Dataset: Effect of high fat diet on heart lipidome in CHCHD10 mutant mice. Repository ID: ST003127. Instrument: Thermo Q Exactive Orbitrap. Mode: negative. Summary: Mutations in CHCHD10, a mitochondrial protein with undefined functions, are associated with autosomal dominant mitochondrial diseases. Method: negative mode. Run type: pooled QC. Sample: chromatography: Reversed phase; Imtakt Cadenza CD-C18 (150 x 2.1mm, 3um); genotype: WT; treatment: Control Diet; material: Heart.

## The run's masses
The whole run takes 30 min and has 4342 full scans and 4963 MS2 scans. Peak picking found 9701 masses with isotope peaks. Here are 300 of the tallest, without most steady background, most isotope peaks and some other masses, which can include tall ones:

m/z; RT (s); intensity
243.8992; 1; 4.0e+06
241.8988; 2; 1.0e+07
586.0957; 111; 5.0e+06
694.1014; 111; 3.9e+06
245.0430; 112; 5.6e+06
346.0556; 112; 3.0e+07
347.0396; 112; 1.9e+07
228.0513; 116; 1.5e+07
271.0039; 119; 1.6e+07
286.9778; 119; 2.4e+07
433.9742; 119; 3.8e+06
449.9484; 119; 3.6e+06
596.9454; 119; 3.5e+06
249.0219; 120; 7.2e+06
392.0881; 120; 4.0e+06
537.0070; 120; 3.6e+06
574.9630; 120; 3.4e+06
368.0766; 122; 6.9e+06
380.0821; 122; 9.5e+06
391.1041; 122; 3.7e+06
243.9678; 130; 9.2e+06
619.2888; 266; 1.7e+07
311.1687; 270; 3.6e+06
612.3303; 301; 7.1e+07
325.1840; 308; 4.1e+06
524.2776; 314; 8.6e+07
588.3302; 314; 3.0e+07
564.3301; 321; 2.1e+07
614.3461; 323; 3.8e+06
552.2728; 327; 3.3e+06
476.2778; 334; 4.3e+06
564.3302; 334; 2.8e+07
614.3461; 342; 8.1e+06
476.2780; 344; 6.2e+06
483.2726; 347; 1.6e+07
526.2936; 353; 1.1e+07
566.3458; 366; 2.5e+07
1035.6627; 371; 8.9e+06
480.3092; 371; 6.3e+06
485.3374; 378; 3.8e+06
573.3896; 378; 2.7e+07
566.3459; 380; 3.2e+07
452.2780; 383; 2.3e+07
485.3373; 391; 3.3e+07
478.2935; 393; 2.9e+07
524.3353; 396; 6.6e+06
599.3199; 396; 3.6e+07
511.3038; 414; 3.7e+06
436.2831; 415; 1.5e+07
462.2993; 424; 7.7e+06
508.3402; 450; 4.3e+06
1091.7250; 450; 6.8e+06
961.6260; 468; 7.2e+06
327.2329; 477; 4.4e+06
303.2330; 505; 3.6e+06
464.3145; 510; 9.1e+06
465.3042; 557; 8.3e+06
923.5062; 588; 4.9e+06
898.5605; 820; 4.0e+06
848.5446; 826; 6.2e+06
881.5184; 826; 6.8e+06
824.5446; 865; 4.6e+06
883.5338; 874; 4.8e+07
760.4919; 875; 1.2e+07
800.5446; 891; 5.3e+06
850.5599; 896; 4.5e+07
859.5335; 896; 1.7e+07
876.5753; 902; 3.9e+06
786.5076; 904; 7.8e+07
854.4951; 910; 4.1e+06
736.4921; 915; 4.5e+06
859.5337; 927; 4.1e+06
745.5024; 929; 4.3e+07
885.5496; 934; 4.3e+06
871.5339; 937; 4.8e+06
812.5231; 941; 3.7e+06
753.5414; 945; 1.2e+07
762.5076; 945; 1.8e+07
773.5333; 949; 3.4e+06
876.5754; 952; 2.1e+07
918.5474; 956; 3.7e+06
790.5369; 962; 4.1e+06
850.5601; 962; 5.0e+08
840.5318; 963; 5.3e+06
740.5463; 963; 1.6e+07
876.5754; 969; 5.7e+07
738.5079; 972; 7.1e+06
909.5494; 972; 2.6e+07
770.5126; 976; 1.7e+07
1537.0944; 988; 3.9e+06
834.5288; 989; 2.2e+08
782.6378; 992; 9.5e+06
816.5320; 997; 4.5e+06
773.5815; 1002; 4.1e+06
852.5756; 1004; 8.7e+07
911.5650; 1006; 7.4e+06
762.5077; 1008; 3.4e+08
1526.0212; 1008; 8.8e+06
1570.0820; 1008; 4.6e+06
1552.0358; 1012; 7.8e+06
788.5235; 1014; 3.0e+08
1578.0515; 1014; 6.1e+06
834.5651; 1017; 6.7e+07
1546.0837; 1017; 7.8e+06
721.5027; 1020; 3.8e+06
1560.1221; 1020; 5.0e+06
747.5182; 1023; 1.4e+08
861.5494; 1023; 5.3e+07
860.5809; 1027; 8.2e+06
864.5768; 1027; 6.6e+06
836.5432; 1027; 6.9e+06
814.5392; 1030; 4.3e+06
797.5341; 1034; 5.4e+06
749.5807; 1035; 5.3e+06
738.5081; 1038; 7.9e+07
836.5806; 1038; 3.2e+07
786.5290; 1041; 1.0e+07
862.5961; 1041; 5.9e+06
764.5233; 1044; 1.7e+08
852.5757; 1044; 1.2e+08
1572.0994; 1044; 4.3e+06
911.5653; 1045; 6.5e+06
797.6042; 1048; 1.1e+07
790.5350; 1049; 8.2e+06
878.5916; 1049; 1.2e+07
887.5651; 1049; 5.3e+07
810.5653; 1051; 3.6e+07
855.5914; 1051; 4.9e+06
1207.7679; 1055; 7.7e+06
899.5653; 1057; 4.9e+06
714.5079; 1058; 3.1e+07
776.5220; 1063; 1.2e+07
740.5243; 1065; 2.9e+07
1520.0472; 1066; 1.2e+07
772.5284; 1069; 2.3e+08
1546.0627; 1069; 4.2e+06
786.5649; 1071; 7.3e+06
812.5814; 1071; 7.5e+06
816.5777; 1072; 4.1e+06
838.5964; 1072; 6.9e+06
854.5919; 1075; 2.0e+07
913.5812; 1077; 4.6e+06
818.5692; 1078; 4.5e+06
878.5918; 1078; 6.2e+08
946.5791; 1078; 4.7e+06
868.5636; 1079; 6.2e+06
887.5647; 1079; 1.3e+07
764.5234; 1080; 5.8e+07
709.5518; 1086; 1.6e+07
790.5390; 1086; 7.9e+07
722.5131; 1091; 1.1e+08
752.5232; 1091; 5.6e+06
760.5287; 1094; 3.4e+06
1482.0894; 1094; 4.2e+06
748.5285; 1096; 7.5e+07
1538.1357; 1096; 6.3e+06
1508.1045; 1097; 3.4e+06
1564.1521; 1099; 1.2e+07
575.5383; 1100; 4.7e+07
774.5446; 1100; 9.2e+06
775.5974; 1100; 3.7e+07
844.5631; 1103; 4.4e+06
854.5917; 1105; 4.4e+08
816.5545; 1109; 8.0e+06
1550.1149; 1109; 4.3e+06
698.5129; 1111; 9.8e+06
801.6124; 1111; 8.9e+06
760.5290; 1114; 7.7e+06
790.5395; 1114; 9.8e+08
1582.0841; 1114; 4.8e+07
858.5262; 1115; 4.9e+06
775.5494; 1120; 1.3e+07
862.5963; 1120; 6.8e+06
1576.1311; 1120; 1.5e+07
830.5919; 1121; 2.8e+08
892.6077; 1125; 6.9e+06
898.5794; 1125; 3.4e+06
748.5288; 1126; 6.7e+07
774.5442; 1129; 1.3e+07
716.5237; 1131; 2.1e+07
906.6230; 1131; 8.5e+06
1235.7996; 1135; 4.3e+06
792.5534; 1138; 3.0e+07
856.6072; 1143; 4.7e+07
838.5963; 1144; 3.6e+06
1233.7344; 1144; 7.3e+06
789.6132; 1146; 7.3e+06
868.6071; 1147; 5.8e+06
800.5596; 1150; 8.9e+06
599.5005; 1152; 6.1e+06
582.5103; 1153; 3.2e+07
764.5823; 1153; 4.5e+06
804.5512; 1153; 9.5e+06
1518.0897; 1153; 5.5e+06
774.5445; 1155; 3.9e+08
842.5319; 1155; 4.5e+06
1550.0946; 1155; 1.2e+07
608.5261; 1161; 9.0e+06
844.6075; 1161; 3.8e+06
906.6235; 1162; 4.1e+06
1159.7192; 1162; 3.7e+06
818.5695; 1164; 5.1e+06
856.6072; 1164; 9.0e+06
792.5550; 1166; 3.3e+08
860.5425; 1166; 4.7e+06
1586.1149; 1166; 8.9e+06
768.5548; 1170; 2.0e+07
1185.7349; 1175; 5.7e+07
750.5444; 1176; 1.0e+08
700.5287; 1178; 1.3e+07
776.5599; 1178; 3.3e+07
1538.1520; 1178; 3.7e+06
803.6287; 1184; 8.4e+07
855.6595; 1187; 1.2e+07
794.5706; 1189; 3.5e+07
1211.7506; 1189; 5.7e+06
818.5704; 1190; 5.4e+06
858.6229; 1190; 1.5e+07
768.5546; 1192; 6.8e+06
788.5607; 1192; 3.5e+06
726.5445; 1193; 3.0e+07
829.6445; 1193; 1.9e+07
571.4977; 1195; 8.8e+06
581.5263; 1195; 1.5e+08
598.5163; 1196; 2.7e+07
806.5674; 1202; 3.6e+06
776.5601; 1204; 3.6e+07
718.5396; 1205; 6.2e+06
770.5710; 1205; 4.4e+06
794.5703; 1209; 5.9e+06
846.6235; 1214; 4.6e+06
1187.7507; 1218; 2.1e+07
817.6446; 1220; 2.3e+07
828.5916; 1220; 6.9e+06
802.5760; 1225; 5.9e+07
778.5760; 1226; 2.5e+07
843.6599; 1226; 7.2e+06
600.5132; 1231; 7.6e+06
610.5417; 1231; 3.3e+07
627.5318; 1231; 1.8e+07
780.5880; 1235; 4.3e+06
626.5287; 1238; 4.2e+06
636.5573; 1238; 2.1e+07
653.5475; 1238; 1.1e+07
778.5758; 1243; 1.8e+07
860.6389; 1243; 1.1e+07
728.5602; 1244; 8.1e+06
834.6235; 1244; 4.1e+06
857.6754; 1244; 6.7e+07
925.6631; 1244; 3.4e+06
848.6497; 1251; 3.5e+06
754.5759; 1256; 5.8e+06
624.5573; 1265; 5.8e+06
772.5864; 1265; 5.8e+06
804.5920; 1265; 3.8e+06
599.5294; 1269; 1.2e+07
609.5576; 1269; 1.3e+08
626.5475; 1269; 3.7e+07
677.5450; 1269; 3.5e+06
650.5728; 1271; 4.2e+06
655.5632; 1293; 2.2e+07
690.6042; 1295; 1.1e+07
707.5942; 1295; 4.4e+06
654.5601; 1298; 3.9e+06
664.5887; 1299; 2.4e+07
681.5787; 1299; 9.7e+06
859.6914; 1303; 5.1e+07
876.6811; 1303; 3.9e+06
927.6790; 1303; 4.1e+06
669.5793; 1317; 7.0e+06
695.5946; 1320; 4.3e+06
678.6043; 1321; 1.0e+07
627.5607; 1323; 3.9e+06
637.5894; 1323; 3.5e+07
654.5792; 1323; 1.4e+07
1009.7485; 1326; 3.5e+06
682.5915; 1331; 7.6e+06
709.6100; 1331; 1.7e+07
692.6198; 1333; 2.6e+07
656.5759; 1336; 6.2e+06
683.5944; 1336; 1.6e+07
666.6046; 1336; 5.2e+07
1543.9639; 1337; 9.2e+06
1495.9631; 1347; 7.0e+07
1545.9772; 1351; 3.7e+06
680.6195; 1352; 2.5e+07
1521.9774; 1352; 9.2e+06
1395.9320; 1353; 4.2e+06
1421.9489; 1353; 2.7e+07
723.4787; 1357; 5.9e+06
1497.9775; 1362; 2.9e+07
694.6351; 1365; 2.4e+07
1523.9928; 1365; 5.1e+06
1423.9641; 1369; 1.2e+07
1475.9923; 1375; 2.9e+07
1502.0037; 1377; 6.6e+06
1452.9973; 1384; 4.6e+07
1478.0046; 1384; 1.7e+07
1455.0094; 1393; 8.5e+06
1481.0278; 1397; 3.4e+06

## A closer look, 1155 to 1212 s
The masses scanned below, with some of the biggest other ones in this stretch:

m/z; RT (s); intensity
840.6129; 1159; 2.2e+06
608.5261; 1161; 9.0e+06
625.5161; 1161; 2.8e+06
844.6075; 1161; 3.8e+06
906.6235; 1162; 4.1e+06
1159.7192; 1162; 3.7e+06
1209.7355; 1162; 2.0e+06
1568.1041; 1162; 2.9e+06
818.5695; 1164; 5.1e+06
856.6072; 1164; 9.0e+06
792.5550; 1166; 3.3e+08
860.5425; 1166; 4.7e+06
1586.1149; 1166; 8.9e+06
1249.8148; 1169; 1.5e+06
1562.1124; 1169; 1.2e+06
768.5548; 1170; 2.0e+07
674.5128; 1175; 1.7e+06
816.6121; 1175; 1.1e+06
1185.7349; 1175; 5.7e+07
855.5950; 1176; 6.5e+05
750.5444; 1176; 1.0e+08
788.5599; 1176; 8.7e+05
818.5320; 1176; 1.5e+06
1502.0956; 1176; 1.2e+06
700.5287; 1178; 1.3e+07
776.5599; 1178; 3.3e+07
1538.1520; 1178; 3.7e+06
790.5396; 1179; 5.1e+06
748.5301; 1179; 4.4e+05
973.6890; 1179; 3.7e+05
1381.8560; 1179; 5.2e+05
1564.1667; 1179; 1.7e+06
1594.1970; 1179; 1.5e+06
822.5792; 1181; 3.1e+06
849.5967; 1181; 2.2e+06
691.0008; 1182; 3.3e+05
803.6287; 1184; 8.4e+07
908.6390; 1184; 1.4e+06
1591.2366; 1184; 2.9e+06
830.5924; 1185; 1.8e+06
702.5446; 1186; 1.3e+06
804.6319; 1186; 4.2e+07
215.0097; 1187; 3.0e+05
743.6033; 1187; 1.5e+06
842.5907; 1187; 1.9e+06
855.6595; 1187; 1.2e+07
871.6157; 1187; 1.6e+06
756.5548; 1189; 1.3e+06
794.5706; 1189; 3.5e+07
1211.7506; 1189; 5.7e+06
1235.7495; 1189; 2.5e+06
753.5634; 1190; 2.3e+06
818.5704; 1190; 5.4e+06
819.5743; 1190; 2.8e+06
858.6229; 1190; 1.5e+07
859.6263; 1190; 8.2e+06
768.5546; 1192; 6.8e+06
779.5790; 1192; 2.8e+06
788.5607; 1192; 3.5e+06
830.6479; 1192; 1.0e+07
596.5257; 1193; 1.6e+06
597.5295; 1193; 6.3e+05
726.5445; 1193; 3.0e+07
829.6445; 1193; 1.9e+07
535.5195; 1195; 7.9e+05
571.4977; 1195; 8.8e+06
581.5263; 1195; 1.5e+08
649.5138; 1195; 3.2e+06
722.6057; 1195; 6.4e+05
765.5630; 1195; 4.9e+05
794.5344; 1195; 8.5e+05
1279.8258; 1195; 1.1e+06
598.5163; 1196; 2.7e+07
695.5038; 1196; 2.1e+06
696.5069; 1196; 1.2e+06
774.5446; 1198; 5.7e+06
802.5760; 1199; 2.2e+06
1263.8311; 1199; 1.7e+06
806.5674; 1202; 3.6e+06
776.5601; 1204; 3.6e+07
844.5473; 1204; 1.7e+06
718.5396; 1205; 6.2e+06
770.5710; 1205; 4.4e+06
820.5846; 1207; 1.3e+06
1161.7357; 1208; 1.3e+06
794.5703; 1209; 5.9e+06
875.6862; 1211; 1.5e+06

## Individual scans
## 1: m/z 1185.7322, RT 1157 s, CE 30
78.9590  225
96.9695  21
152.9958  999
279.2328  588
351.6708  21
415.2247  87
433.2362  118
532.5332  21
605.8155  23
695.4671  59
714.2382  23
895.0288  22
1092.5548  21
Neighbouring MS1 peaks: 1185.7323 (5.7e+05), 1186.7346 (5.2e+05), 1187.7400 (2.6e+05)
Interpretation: Likely formula C63H112O16P2 ([M-H]-, ion C63H111O16P2-). (p = 0.74).
Ranked candidates for C63H112O16P2 [M-H]-:
- CCCCCC=CCC=CCCCCCCCC(=O)OCC(O)COP(=O)(O)OCC(O)COP(=O)(O)OCC(COC(=O)CCCCCCCC=CCC=CCCCCC)OC(=O)CCCCCCCC=CCC=CCCCCC, p=43%
- 1,2,2'-trilinoleoyl-,1'-monolysocardiolipin, CCCCCC=CCC=CCCCCCCCC(=O)OCC(COP(=O)(O)OCC(O)COP(=O)(O)OCC(CO)OC(=O)CCCCCCCC=CCC=CCCCCC)OC(=O)CCCCCCCC=CCC=CCCCCC, p=15%
- other, p=42%
Assigned peaks:
- 695.4671 C39H68O8P-
- 433.2362 C21H38O7P-
- 415.2247 C21H36O6P-
- 279.2328 C18H31O2-
- 152.9958 C3H6O5P-
- 78.9590 O3P-

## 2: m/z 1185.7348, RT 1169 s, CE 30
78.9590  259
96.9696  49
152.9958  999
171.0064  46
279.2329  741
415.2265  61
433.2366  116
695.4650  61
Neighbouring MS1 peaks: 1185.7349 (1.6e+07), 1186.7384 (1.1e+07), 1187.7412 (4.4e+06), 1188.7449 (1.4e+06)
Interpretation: Likely formula C63H112O16P2 ([M-H]-, ion C63H111O16P2-). (p = 0.74). Class: Glycerophospholipids.
Ranked candidates for C63H112O16P2 [M-H]-:
- CCCCCC=CCC=CCCCCCCCC(=O)OCC(O)COP(=O)(O)OCC(O)COP(=O)(O)OCC(COC(=O)CCCCCCCC=CCC=CCCCCC)OC(=O)CCCCCCCC=CCC=CCCCCC, p=43%
- 1,2,2'-trilinoleoyl-,1'-monolysocardiolipin, CCCCCC=CCC=CCCCCCCCC(=O)OCC(COP(=O)(O)OCC(O)COP(=O)(O)OCC(CO)OC(=O)CCCCCCCC=CCC=CCCCCC)OC(=O)CCCCCCCC=CCC=CCCCCC, p=15%
- other, p=42%
Assigned peaks:
- 433.2366 C21H38O7P-
- 279.2329 C18H31O2-
- 171.0064 C3H8O6P-
- 152.9958 C3H6O5P-
- 96.9696 H2O4P-
- 78.9590 O3P-

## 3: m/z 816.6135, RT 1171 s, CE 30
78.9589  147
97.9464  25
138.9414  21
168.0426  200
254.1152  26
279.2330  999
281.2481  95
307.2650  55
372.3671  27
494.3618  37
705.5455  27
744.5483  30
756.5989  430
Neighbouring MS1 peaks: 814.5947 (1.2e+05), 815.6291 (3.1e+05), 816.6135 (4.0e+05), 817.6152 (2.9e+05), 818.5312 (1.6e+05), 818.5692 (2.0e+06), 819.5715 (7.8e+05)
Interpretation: Likely formula C44H86NO7P ([M+HCOO]-, ion C45H87NO9P-). (p = 0.95). Class: Glycerophospholipids.
Assigned peaks:
- 307.2650 C20H35O2-
- 281.2481 C18H33O2-
- 279.2330 C18H31O2-
- 168.0426 C4H11NO4P-
- 78.9589 O3P-

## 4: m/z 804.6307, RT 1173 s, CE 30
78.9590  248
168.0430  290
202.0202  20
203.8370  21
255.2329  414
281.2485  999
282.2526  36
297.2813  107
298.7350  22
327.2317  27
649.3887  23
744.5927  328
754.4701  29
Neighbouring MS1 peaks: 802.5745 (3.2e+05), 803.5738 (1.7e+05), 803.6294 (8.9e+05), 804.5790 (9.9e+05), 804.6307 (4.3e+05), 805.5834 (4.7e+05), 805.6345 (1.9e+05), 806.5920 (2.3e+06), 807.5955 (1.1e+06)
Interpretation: Likely the lipid SM 38:1;O2 (C43H87N2O6P, [M+HCOO]-). What was isolated is the M+1 isotope of that ion. (p = 0.84) The spectrum may be mixed.

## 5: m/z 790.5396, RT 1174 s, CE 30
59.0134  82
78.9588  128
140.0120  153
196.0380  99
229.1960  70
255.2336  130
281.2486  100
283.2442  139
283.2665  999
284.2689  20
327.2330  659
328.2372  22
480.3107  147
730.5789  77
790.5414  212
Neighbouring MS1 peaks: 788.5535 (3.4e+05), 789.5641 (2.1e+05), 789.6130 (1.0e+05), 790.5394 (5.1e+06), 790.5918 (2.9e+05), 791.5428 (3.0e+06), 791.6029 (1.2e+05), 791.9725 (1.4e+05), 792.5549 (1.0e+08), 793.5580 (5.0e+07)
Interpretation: The ion is C45H77NO8P-. (p = 1.00).
Assigned peaks:
- 790.5414 precursor
- 327.2330 C22H31O2-
- 281.2486 C18H33O2-
- 255.2336 C16H31O2-
- 229.1960 C17H25-
- 196.0380 C5H11NO5P-
- 140.0120 C2H7NO4P-
- 78.9588 O3P-
- 59.0134 C2H3O2-

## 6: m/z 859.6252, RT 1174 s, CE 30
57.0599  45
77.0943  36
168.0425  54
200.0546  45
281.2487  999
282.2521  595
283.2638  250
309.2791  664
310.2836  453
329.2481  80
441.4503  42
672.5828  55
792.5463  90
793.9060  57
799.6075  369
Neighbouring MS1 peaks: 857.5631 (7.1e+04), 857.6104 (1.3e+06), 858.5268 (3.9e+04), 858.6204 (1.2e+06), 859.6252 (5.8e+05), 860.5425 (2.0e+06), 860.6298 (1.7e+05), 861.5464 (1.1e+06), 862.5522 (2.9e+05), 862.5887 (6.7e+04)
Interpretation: Likely the lipid PC 38:2 (C46H88NO8P, [M+HCOO]-). What was isolated is the M+1 isotope of that ion. (p = 0.78)

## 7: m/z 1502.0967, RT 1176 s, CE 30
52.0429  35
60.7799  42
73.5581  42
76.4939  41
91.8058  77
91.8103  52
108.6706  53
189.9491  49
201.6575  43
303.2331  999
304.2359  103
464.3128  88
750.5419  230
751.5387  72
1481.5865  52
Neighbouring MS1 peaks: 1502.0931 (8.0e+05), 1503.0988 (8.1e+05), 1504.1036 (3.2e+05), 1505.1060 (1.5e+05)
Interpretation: Lipid PE O-38:5 (C43H78NO7P, [2M-H]-); chains and positions are not fixed. Another ion of the same compound would help confirm this. (p = 0.91).
Assigned peaks:
- 303.2331 C20H31O2-

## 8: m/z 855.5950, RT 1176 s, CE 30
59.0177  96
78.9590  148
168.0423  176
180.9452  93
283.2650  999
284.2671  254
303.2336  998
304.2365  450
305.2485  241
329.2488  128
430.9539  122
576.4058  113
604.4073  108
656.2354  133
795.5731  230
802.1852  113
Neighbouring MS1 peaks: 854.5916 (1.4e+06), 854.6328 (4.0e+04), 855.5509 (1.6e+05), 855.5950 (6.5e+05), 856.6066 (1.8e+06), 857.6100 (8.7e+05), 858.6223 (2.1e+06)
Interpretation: Likely the lipid PC 38:4 (C46H84NO8P, [M+HCOO]-). What was isolated is the M+1 isotope of that ion. (p = 0.88)

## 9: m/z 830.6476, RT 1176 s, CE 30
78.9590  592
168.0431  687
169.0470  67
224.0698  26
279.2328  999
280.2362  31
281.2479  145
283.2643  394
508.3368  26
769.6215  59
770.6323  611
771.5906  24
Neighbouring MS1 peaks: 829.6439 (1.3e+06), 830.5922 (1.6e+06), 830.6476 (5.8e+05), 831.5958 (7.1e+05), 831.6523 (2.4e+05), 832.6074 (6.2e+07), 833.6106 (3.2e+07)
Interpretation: Lipid SM 40:2;O2 (C45H89N2O6P, [M+HCOO]-); chains and positions are not fixed. What was isolated is the M+1 isotope of that ion. (p = 0.92) The spectrum may be mixed.

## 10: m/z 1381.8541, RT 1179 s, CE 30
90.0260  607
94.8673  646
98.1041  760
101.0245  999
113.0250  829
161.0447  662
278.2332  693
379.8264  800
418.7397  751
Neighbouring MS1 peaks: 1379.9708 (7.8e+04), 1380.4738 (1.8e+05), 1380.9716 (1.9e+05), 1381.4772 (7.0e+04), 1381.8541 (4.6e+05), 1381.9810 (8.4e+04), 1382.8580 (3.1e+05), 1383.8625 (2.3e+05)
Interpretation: Ion formula probably C69H125N2O25-. This scan alone may not settle the call. Some main peaks are unassigned, so the spectrum may be mixed.

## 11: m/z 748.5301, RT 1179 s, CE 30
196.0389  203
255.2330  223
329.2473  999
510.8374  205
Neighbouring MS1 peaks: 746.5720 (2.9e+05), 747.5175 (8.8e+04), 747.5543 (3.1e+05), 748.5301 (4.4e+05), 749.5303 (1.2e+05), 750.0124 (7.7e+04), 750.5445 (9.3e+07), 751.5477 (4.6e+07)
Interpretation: The ion is C43H75NO7P-. This scan alone may not settle the call.

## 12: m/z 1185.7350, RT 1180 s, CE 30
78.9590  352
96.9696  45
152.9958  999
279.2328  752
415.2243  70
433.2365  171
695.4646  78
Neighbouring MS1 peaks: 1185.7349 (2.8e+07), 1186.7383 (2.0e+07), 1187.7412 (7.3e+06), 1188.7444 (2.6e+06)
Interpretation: Likely formula C63H112O16P2 ([M-H]-, ion C63H111O16P2-). (p = 0.74).
Ranked candidates for C63H112O16P2 [M-H]-:
- CCCCCC=CCC=CCCCCCCCC(=O)OCC(O)COP(=O)(O)OCC(O)COP(=O)(O)OCC(COC(=O)CCCCCCCC=CCC=CCCCCC)OC(=O)CCCCCCCC=CCC=CCCCCC, p=43%
- 1,2,2'-trilinoleoyl-,1'-monolysocardiolipin, CCCCCC=CCC=CCCCCCCCC(=O)OCC(COP(=O)(O)OCC(O)COP(=O)(O)OCC(CO)OC(=O)CCCCCCCC=CCC=CCCCCC)OC(=O)CCCCCCCC=CCC=CCCCCC, p=15%
- other, p=42%
Assigned peaks:
- 433.2365 C21H38O7P-
- 415.2243 C21H36O6P-
- 279.2328 C18H31O2-
- 152.9958 C3H6O5P-
- 96.9696 H2O4P-
- 78.9590 O3P-

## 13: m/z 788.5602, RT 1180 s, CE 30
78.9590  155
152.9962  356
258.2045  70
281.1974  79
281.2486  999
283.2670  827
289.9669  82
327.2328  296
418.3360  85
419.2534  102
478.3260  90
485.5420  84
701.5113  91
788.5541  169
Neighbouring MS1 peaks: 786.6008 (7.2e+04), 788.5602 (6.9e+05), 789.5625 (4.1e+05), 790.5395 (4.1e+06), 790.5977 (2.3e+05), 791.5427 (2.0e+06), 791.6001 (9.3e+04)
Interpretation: Ion formula probably C46H79NO7P-. This spectrum alone may not be enough to confirm it. (p = 0.74).
Assigned peaks:
- 788.5541 precursor
- 327.2328 C22H31O2-
- 281.2486 C18H33O2-
- 152.9962 C3H6O5P-
- 78.9590 O3P-

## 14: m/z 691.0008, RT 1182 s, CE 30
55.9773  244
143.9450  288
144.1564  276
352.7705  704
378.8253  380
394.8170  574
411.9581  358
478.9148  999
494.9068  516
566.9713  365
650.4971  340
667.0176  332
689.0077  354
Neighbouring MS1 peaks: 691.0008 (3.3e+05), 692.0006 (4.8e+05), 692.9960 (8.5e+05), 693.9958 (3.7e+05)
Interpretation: Reads as inorganic or metal-containing ion. (p = 0.65)

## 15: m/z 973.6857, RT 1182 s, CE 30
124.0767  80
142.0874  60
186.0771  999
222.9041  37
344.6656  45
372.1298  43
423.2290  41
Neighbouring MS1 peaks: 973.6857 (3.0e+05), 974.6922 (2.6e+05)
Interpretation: No confident match or formula.

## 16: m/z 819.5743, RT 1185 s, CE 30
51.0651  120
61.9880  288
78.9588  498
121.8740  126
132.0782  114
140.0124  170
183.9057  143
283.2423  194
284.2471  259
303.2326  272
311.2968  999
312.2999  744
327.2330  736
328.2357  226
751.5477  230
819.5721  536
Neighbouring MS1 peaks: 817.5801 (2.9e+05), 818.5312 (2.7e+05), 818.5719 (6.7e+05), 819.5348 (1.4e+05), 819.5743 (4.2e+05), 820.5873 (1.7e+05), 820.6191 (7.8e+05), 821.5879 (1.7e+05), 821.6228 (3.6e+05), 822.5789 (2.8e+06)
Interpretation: Ion formula probably C47H81NO8P-. What was isolated is the M+1 isotope of that ion.

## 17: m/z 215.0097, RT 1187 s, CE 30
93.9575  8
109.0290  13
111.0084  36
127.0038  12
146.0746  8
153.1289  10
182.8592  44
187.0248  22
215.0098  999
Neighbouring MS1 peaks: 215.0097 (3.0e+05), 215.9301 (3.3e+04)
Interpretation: Ion formula probably C10H3N2O4-.

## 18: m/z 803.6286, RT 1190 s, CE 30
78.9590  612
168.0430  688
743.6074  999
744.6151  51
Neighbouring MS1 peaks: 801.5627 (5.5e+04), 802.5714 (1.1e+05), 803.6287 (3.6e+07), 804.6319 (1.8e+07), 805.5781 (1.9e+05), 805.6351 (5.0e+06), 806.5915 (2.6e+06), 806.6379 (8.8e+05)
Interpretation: Lipid SM 38:1;O2 (C43H87N2O6P, [M+HCOO]-); chains and positions are not fixed. (p = 0.90).
Assigned peaks:
- 743.6074 C42H84N2O6P- loss of C2H4O2
- 168.0430 C4H11NO4P-
- 78.9590 O3P-

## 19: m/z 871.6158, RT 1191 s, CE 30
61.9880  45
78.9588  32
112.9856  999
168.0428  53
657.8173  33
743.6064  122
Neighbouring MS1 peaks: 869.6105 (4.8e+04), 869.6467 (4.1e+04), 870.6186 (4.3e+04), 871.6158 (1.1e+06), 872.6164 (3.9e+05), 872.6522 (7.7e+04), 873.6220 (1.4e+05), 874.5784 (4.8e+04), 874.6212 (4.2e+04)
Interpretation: Appears at about the same time as scan 18, and together they fit one molecule, C43H87N2O6P, as [M+HCOO]- there and [M+HCOO+HCOONa]- here. So this ion is probably C45H89N2NaO10P-.
Assigned peaks:
- 112.9856 C2H2NaO4-

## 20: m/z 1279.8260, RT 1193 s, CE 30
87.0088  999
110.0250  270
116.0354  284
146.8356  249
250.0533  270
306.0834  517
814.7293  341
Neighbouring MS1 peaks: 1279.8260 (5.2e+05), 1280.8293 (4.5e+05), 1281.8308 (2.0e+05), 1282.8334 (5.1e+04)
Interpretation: No annotation.

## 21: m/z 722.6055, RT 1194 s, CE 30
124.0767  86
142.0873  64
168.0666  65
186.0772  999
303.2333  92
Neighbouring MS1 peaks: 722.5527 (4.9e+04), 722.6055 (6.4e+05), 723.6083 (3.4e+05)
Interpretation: Candidate ion formulas, none certain: C42H80N3O6-, score 0.83. Top candidate: [M+CH3COO]- of C40H77N3O4. Assuming C42H80N3O6-: fragments: 303.2333 C20H31O2-, 186.0772 C8H12NO4-, 168.0666 C8H10NO3-, 142.0873 C7H12NO2-, 124.0767 C7H10NO-.

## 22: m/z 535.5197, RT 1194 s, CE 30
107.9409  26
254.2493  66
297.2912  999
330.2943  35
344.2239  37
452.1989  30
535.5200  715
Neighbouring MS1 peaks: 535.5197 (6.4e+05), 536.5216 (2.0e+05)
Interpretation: Candidate ion formulas, none certain: C34H67N2O2-, score 0.47.

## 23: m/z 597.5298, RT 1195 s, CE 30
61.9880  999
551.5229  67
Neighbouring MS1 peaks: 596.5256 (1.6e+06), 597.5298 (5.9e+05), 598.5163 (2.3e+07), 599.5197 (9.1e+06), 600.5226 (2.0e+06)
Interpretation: Ion formula probably C36H70NO5-. What was isolated is the M+1 isotope of that ion. (p = 0.90)

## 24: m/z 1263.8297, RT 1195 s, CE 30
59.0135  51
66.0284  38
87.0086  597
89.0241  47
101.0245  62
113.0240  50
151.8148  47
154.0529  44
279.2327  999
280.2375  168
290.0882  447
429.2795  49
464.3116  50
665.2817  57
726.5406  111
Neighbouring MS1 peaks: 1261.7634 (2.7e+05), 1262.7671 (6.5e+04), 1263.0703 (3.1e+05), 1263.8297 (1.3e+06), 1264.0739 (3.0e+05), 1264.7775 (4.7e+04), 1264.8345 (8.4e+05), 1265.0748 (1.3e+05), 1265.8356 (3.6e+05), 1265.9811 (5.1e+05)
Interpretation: Tentatively GM3 d20:1/22:0, CCCCCCCCCCCCCCCC=CC(O)C(COC1OC(CO)C(OC2OC(CO)C(O)C(OC3(C(=O)O)CC(O)C(NC(C)=O)C(C(O)C(O)CO)O3)C2O)C(O)C1O)NC(=O)CCCCCCCCCCCCCCCCCCCCC or a related isomer (C65H120N2O21, [M-H]-). (p = 0.52). Class: Sphingolipids.
Ranked candidates for C65H120N2O21 [M-H]-:
- GM3 d20:1/22:0, CCCCCCCCCCCCCCCC=CC(O)C(COC1OC(CO)C(OC2OC(CO)C(O)C(OC3(C(=O)O)CC(O)C(NC(C)=O)C(C(O)C(O)CO)O3)C2O)C(O)C1O)NC(=O)CCCCCCCCCCCCCCCCCCCCC, p=16%
- GM3 d18:1/24:0, CCCCCCCCCCCCCC=CC(O)C(COC1OC(CO)C(OC2OC(CO)C(O)C(OC3(C(=O)O)CC(O)C(NC(C)=O)C(C(O)C(O)CO)O3)C2O)C(O)C1O)NC(=O)CCCCCCCCCCCCCCCCCCCCCCC, p=13%
- CCCCCCC=CCCCCCCCCCC(=O)NC(COC1OC(CO)C(OC2OC(CO)C(O)C(OC3(C(=O)O)CC(O)C(NC(C)=O)C(C(O)C(O)CO)O3)C2O)C(O)C1O)C(O)CCCCCCCCCCCCCCCCCCCCC, p=4%
- other, p=67%
Assigned peaks:
- 429.2795 C30H37O2-
- 290.0882 C11H16NO8-
- 279.2327 C18H31O2-
- 113.0240 C5H5O3-
- 101.0245 C4H5O3-
- 89.0241 C3H5O3-
- 87.0086 C3H3O3-
- 59.0135 C2H3O2-

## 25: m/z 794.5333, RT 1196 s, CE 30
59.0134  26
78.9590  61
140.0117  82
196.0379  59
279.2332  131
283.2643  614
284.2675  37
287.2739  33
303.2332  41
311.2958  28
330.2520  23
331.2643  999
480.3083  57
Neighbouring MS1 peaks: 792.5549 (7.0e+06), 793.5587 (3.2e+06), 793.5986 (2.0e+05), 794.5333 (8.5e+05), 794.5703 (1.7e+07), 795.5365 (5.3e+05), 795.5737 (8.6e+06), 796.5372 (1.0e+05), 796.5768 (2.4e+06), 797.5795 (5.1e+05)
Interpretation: Ion formula probably C44H77NO9P-. Another ion of the same compound would help confirm this. (p = 0.64) The spectrum may be mixed.
Assigned peaks:
- 480.3083 C23H47NO7P-
- 331.2643 C22H35O2-
- 303.2332 C20H31O2-
- 283.2643 C18H35O2-
- 279.2332 C18H31O2-
- 196.0379 C5H11NO5P-
- 140.0117 C2H7NO4P-
- 78.9590 O3P-

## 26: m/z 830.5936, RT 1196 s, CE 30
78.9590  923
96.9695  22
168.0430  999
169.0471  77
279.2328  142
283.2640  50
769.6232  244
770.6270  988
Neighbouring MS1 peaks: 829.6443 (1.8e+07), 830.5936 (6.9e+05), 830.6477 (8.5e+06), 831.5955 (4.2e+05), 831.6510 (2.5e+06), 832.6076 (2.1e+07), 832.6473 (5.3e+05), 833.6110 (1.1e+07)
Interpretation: Likely formula C44H84NO8P ([M+HCOO]-, ion C45H85NO10P-). This scan alone may not settle the call. (p = 0.91) The spectrum may be mixed.
Assigned peaks:
- 283.2640 C18H35O2-
- 279.2328 C18H31O2-
- 168.0430 C4H11NO4P-
- 78.9590 O3P-

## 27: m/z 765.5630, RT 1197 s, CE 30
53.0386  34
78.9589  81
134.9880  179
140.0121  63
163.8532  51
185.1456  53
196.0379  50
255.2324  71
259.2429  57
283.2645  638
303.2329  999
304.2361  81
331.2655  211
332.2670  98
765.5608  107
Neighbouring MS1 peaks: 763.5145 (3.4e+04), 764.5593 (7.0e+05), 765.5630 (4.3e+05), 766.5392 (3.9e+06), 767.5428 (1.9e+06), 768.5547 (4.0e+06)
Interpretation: Ion formula probably C44H79NO7P-.

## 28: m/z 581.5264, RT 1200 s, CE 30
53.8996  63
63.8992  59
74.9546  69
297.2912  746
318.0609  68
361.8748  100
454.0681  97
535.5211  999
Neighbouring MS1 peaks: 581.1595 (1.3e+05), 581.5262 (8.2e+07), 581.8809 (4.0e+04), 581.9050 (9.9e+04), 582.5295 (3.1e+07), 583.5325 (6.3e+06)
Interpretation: Ion formula probably C35H69N2O4-. (p = 0.87). Class: Fatty Acyls.
Assigned peaks:
- 535.5211 C34H67N2O2- loss of CH2O2
- 297.2912 C18H37N2O-

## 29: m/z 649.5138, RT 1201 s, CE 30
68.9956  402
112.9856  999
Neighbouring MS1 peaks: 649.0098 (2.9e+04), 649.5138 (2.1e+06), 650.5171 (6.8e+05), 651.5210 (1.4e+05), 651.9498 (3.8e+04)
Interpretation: Appears at about the same time as scan 28, and the two masses fit one molecule, C34H68N2O2, as [M+HCOO]- there and [M+HCOO+HCOONa]- here. The ion is then C36H70N2NaO6-.
Assigned peaks:
- 112.9856 C2H2NaO4-
- 68.9956 CH2NaO2-

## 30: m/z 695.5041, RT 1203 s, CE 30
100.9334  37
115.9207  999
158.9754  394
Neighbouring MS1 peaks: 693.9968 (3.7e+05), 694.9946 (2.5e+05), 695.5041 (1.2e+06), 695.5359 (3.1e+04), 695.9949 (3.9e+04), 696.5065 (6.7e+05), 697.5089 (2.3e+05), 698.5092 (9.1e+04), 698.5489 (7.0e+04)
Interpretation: Reads as inorganic or metal-containing ion. (p = 0.80)

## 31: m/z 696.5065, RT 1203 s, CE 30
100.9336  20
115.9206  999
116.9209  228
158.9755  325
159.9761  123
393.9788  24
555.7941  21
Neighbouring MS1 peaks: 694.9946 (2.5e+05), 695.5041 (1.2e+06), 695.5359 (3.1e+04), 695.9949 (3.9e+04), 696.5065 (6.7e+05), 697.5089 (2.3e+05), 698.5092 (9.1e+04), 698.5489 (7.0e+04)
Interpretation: Reads as inorganic or metal-containing ion. (p = 0.80)

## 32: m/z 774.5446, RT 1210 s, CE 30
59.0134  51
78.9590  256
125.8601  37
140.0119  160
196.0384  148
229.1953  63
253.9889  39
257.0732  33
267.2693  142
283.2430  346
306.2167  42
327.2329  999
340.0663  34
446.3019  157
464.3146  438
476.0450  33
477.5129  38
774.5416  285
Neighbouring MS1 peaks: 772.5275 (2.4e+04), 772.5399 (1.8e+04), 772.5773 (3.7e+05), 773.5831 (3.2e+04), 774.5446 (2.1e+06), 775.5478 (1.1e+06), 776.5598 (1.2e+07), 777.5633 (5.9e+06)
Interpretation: Tentatively the lipid PE O-40:7 (C45H78NO7P, [M-H]-). (p = 0.58).
Assigned peaks:
- 774.5416 precursor
- 464.3146 C23H47NO6P-
- 327.2329 C22H31O2-
- 283.2430 C21H31-
- 267.2693 C18H35O-
- 229.1953 C17H25-
- 196.0384 C5H11NO5P-
- 140.0119 C2H7NO4P-
- 78.9590 O3P-
- 59.0134 C2H3O2-

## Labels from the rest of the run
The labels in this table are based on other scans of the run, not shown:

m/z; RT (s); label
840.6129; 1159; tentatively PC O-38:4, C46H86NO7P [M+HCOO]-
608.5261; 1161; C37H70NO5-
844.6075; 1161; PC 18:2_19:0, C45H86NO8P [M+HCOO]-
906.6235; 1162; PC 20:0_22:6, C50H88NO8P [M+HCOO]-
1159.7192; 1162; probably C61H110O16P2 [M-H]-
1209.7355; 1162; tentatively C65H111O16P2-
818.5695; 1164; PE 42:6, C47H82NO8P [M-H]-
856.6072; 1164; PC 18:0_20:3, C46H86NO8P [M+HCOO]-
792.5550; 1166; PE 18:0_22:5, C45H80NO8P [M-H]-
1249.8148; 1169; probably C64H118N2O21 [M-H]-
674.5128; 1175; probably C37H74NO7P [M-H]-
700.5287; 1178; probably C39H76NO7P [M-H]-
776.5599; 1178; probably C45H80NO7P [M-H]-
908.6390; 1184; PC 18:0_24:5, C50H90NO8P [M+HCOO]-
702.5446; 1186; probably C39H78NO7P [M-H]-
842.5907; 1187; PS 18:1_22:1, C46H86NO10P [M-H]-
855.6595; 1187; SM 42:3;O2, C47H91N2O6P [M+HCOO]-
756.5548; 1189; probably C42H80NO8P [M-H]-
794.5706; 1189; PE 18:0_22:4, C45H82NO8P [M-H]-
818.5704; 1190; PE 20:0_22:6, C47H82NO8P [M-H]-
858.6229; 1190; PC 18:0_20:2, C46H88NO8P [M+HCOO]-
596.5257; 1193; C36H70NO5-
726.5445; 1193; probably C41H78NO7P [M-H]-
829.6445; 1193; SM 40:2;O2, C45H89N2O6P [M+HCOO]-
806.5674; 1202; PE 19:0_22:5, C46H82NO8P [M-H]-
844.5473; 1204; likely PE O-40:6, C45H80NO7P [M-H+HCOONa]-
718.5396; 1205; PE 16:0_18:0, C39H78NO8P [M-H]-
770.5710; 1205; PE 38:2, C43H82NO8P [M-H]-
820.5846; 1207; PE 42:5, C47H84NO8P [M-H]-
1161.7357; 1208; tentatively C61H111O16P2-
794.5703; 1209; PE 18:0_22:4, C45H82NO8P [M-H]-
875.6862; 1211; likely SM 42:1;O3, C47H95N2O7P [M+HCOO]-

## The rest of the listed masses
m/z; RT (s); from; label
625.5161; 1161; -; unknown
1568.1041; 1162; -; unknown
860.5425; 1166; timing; probably [M-H+HCOONa]- of the molecule that gives 792.5550 (PE 18:0_22:5)
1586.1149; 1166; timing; probably [2M-H]- of the molecule that gives 792.5550 (PE 18:0_22:5)
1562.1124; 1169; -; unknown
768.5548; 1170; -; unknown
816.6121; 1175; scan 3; probably C44H86NO7P [M+HCOO]-
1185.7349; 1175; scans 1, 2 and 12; probably C63H112O16P2 [M-H]-
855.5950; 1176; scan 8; perhaps an isotope peak of C47H85NO10P-
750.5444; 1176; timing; probably [M-H]- of the molecule that gives 1502.0956 (likely PE O-38:5)
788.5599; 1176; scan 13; tentatively C46H79NO7P-
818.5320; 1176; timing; probably [M-H+HCOONa]- of the molecule that gives 1502.0956 (likely PE O-38:5)
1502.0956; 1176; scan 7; likely PE O-38:5, C43H78NO7P [2M-H]-
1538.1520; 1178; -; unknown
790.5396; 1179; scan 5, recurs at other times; C45H77NO8P- (perhaps background, or a peak's tail)
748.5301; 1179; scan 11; probably C43H75NO7P-
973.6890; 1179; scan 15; unknown
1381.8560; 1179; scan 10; tentatively C69H125N2O25- (the spectrum may be mixed)
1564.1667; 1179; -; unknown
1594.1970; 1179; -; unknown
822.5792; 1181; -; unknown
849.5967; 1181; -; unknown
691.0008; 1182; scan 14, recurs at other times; probably an inorganic or metal-containing ion (perhaps background, or a peak's tail)
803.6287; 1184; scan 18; SM 38:1;O2, C43H87N2O6P [M+HCOO]-
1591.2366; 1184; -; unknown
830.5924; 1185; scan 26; probably C44H84NO8P [M+HCOO]- (the spectrum may be mixed)
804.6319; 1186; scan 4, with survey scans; probably an isotope peak of 803.6287
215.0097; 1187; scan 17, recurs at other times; tentatively C10H3N2O4- (perhaps background, or a peak's tail)
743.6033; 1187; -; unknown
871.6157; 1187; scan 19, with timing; probably [M+HCOO+HCOONa]- of the molecule that gives 803.6287 (SM 38:1;O2)
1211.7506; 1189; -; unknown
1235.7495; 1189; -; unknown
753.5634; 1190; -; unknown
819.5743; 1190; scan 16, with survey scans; probably an isotope peak of 818.5704
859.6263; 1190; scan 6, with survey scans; probably an isotope peak of 858.6229
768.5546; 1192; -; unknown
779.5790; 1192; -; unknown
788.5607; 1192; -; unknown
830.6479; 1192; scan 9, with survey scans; probably an isotope peak of 829.6445
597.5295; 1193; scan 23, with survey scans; probably an isotope peak of 596.5257
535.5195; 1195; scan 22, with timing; probably [M-H]- of the molecule that gives 581.5263 (tentatively C34H68N2O2)
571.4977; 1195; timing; probably [M+Cl]- of the molecule that gives 581.5263 (tentatively C34H68N2O2)
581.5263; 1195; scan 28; tentatively C35H69N2O4-, which with 535.5195, 571.4977, 598.5163 and 649.5138 fits [M+HCOO]- of C34H68N2O2
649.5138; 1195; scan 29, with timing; probably [M+HCOO+HCOONa]- of the molecule that gives 581.5263 (tentatively C34H68N2O2)
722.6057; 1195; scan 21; unknown
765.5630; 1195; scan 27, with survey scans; probably an isotope peak of 764.5593
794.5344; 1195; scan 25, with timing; tentatively C44H77NO9P- (the spectrum may be mixed), though it may just be [M-H+HCOONa]- of the molecule that gives 726.5445 (C41H78NO7P)
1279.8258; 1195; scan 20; unknown
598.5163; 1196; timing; probably [M+NO3]- of the molecule that gives 581.5263 (tentatively C34H68N2O2)
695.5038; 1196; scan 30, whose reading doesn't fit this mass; unknown
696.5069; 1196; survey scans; probably an isotope peak of 695.5038
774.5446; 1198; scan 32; tentatively PE O-40:7, C45H78NO7P [M-H]-
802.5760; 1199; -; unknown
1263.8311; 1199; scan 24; tentatively GM3 d20:1/22:0 or an isomer, C65H120N2O21 [M-H]-
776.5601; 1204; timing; probably [M-H]- of the molecule that gives 844.5473 (likely PE O-40:6)

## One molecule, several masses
- At 1166 s, 3 masses probably come from one molecule, PE 18:0_22:5 (C45H80NO8P): 792.5550 [M-H]-, 860.5425 [M-H+HCOONa]- and 1586.1149 [2M-H]-.
- At 1176 s, 3 masses probably come from one molecule, likely PE O-38:5 (C43H78NO7P): 1502.0956 [2M-H]-, 750.5444 [M-H]- and 818.5320 [M-H+HCOONa]-.
- At 1184 s, 2 masses probably come from one molecule, SM 38:1;O2 (C43H87N2O6P): 803.6287 [M+HCOO]- and 871.6157 [M+HCOO+HCOONa]-.
- At 1195 s, 5 masses probably come from one molecule, C34H68N2O2: 581.5263 [M+HCOO]-, 535.5195 [M-H]-, 571.4977 [M+Cl]-, 598.5163 [M+NO3]- and 649.5138 [M+HCOO+HCOONa]-.
- At 1204 s, 2 masses probably come from one molecule, likely PE O-40:6 (C45H80NO7P): 844.5473 [M-H+HCOONa]- and 776.5601 [M-H]-.